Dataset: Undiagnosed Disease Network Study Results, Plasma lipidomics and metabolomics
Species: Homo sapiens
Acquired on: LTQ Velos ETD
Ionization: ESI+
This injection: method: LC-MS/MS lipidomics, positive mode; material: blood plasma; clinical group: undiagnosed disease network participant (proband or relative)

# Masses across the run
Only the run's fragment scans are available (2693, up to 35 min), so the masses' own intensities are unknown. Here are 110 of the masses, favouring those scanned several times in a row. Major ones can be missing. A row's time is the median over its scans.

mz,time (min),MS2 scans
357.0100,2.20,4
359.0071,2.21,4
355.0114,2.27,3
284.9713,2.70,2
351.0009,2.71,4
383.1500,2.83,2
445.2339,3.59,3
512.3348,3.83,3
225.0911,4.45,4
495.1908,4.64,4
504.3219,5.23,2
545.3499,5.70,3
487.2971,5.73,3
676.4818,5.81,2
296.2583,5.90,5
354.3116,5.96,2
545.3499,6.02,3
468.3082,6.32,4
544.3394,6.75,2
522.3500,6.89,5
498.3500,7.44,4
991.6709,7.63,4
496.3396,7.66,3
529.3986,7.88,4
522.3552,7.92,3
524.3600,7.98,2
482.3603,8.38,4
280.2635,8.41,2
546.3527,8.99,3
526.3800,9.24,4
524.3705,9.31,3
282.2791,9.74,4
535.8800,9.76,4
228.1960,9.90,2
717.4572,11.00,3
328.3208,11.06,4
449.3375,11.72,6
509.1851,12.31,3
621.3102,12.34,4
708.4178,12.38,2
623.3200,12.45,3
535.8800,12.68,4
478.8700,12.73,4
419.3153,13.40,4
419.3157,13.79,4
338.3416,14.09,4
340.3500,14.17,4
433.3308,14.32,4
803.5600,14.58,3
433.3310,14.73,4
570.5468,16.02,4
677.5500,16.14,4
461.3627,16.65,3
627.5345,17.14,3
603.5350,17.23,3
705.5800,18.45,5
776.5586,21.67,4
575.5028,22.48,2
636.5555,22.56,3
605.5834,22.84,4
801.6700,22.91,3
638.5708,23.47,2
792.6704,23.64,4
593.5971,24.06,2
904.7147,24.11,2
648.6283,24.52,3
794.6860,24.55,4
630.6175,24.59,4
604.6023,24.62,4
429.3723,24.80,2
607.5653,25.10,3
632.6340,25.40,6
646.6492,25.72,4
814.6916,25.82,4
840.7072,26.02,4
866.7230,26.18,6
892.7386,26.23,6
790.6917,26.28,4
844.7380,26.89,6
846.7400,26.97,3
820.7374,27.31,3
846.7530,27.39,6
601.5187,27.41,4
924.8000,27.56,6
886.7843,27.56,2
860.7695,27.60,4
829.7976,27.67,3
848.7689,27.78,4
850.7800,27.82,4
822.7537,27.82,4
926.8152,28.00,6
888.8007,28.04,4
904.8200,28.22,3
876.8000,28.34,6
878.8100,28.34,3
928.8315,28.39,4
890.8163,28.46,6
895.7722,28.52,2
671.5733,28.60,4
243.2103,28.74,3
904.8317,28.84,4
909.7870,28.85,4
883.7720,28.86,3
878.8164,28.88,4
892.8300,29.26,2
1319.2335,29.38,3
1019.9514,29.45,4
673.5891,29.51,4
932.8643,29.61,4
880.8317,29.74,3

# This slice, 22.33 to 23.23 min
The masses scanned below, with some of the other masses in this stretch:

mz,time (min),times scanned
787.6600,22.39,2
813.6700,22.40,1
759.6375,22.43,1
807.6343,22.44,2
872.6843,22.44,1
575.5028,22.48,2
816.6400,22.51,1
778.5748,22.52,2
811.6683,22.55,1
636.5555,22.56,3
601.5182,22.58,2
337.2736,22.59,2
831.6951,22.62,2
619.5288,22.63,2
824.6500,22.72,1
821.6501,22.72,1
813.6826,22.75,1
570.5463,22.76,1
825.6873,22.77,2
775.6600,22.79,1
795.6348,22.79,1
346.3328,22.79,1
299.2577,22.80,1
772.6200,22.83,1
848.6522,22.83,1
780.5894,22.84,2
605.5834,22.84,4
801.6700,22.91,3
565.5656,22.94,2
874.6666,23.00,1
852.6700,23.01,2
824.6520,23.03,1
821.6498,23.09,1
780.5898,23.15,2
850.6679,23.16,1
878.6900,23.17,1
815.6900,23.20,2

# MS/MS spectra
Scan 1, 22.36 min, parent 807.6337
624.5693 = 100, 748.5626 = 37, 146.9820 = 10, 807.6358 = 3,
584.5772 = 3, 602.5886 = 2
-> A weak lead: SM 40:2;O2, C45H89N2O6P, [M+Na]+. Confidence 0.51.
Annotated peaks: m/z 146.9820 C2H5NaO4P+; m/z 748.5626 C42H80NNaO6P+ (loss of C3H9N); m/z 807.6358 C45H89N2NaO6P+ precursor

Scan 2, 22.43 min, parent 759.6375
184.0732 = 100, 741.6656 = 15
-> C43H88N2O6P+; most likely C43H87N2O6P as [M+H]+. No structure assigned. Confidence 0.93. Likely class: Sphingolipids.
Annotated peaks: m/z 184.0732 C5H15NO4P+

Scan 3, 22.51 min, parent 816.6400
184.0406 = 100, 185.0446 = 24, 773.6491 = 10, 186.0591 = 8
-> Best ion formula, uncertain: C46H89NO8P+. What was isolated is the M+2 isotope of that ion.

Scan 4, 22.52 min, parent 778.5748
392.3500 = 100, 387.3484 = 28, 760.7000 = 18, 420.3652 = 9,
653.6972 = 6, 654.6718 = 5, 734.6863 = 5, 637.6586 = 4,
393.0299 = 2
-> The ion is C45H81NO7P+. This scan alone may not settle the call.

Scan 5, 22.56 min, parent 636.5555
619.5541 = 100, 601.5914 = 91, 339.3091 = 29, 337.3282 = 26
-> Reads as inorganic or metal-containing ion. Confidence 0.80.

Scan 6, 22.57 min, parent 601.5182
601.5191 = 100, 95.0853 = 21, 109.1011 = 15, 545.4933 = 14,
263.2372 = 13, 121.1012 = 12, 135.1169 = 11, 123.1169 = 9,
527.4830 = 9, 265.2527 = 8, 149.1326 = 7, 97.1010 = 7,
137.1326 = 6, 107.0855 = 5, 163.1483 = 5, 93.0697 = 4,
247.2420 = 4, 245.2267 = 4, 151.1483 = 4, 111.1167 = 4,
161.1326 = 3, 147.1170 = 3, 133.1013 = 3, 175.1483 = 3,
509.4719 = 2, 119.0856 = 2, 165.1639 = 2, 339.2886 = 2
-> Best ion formula, uncertain: C39H69O4+. Confidence 0.85.
Annotated peaks: m/z 93.0697 C7H9+; m/z 95.0853 C7H11+; m/z 97.1010 C7H13+; m/z 107.0855 C8H11+; m/z 109.1011 C8H13+; m/z 111.1167 C8H15+; m/z 119.0856 C9H11+; m/z 121.1012 C9H13+; m/z 123.1169 C9H15+; m/z 133.1013 C10H13+; m/z 135.1169 C10H15+; m/z 137.1326 C10H17+; m/z 147.1170 C11H15+; m/z 149.1326 C11H17+; m/z 151.1483 C11H19+; m/z 161.1326 C12H17+; m/z 163.1483 C12H19+; m/z 165.1639 C12H21+; m/z 175.1483 C13H19+; m/z 245.2267 C18H29+; m/z 247.2420 C18H31+; m/z 263.2372 C18H31O+; m/z 265.2527 C18H33O+; m/z 339.2886 C21H39O3+; m/z 509.4719 C36H61O+ (loss of C3H8O3); m/z 527.4830 C36H63O2+ (loss of C3H6O2); m/z 545.4933 C36H65O3+ (loss of C3H4O); m/z 601.5191 C39H69O4+ precursor

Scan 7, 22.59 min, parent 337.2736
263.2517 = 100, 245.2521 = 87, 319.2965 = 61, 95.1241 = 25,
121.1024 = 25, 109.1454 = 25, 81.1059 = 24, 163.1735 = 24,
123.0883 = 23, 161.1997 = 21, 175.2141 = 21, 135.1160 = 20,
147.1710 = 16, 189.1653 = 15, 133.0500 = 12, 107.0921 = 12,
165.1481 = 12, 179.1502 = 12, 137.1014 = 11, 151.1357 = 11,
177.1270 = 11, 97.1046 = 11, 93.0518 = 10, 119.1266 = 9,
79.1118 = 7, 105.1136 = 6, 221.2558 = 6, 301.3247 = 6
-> Best ion formula, uncertain: C21H37O3+. This scan alone may not settle the call.

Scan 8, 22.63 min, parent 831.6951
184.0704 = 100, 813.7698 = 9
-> Best ion formula, uncertain: C47H96N2O7P+. This scan alone may not settle the call.

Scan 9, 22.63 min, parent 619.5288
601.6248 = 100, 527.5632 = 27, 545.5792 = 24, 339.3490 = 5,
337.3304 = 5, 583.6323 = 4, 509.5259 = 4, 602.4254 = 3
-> The ion is C39H71O5+. This scan alone may not settle the call. Much of the strong signal is not assigned to this ion.

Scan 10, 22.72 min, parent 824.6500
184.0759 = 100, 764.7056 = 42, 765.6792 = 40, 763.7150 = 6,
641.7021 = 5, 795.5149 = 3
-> C48H91NO7P+; most likely C48H90NO7P as [M+H]+. No structure assigned. This scan alone may not settle the call. Confidence 0.75.
Annotated peaks: m/z 184.0759 C12H10NO+

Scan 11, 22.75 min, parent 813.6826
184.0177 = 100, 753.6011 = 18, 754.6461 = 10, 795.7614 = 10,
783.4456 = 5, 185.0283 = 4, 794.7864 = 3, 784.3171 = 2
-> Best ion formula, uncertain: C47H94N2O6P+. This scan alone may not settle the call.

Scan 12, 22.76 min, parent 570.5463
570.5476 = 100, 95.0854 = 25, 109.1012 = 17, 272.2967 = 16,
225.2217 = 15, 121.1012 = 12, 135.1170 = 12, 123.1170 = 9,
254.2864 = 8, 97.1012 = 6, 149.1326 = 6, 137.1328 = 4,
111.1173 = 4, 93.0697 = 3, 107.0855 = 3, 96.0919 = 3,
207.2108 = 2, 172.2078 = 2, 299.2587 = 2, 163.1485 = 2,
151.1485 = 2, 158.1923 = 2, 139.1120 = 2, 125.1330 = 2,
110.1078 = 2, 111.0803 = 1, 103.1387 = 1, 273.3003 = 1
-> Fragments with one fitting formula: 163.1485 C12H19+, 151.1485 C11H19+, 149.1326 C11H17+, 139.1120 C9H15O+, 137.1328 C10H17+, 135.1170 C10H15+, 125.1330 C9H17+, 123.1170 C9H15+, 121.1012 C9H13+, 111.1173 C8H15+, 111.0803 C7H11O+, 109.1012 C8H13+, 107.0855 C8H11+, 97.1012 C7H13+, 95.0854 C7H11+, 93.0697 C7H9+.

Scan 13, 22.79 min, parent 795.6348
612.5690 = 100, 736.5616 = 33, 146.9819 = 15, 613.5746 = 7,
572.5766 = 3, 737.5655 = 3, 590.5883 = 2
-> C44H89N2NaO6P+; most likely C44H89N2O6P as [M+Na]+. No structure assigned. Confidence 0.78.
Annotated peaks: m/z 146.9819 C2H5NaO4P+; m/z 736.5616 C41H80NNaO6P+ (loss of C3H9N)

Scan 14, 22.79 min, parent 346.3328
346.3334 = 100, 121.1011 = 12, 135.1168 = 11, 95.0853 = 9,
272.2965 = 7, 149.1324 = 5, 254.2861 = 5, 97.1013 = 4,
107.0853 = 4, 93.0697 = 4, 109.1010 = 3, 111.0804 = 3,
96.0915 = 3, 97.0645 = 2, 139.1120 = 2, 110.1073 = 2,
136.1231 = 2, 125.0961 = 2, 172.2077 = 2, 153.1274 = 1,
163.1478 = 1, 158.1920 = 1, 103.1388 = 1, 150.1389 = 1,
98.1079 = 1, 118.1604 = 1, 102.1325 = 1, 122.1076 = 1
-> Fragments with one fitting formula: 139.1120 C9H15O+, 135.1168 C10H15+, 125.0961 C8H13O+, 121.1011 C9H13+, 111.0804 C7H11O+, 109.1010 C8H13+, 107.0853 C8H11+, 97.1013 C7H13+, 97.0645 C6H9O+, 95.0853 C7H11+, 93.0697 C7H9+.

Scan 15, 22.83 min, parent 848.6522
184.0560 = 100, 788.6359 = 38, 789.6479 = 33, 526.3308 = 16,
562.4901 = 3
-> Best ion formula, uncertain: C50H91NO7P+. This scan alone may not settle the call.

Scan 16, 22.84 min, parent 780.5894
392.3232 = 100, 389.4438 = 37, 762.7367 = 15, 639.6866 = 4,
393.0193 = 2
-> Best ion formula, uncertain: C45H83NO7P+. This scan alone may not settle the call.

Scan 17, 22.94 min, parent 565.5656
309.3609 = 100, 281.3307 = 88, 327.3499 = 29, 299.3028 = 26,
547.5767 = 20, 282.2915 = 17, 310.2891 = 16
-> The ion is C36H73N2O2+. This scan alone may not settle the call. Much of the strong signal is not assigned to this ion.

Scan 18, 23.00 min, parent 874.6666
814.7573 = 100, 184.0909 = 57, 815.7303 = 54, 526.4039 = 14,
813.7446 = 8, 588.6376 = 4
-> Best ion formula, uncertain: C52H93NO7P+. This scan alone may not settle the call. Much of the strong signal is not assigned to this ion.

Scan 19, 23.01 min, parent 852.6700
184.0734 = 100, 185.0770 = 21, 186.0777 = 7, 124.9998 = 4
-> Likely the lipid PC O-42:5 (C50H92NO7P, [M+H]+). What was isolated is the M+2 isotope of that ion. Confidence 0.70.

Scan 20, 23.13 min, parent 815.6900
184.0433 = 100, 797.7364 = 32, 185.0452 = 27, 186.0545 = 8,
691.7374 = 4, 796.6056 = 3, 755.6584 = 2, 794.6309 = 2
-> A weak lead: SM 42:2;O2, C47H93N2O6P, [M+H]+. What was isolated is the M+2 isotope of that ion. Confidence 0.68.

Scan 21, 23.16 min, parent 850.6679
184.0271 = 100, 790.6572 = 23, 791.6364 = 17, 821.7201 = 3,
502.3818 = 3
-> Best ion formula, uncertain: C50H93NO7P+. This scan alone may not settle the call.

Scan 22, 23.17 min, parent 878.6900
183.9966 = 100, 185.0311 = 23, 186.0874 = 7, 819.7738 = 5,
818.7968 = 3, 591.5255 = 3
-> Best ion formula, uncertain: C52H95NO7P+. What was isolated is the M+2 isotope of that ion.

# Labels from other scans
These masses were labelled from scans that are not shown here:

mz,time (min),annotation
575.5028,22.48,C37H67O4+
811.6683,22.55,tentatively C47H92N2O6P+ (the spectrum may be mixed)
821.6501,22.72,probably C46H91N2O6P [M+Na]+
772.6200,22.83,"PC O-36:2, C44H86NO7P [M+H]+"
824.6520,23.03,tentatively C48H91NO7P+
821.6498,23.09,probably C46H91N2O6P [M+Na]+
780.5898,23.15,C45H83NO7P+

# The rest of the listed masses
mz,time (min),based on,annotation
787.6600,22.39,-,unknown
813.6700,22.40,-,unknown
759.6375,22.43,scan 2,probably C43H87N2O6P [M+H]+
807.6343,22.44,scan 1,"tentatively SM 40:2;O2, C45H89N2O6P [M+Na]+"
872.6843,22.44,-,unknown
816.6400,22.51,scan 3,perhaps an isotope peak of C46H89NO8P+
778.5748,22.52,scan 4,probably C45H81NO7P+
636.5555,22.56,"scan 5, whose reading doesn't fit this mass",unknown
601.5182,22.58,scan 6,tentatively C39H69O4+
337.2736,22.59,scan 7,tentatively C21H37O3+
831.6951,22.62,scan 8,tentatively C47H96N2O7P+
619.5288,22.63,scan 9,probably C39H71O5+ (the spectrum may be mixed)
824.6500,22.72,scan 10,probably C48H90NO7P [M+H]+
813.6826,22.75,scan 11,tentatively C47H94N2O6P+
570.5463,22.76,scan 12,unknown
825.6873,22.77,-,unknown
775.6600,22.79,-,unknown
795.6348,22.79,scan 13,probably C44H89N2O6P [M+Na]+
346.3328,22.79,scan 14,unknown
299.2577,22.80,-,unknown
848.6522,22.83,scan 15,tentatively C50H91NO7P+
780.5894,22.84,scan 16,tentatively C45H83NO7P+
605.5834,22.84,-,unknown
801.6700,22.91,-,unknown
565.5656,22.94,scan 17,probably C36H73N2O2+ (the spectrum may be mixed)
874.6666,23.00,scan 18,tentatively C52H93NO7P+ (the spectrum may be mixed)
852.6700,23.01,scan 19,perhaps an isotope peak of C50H93NO7P+
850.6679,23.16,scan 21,tentatively C50H93NO7P+
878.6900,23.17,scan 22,perhaps an isotope peak of C52H95NO7P+
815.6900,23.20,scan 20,perhaps an isotope peak of C47H94N2O6P+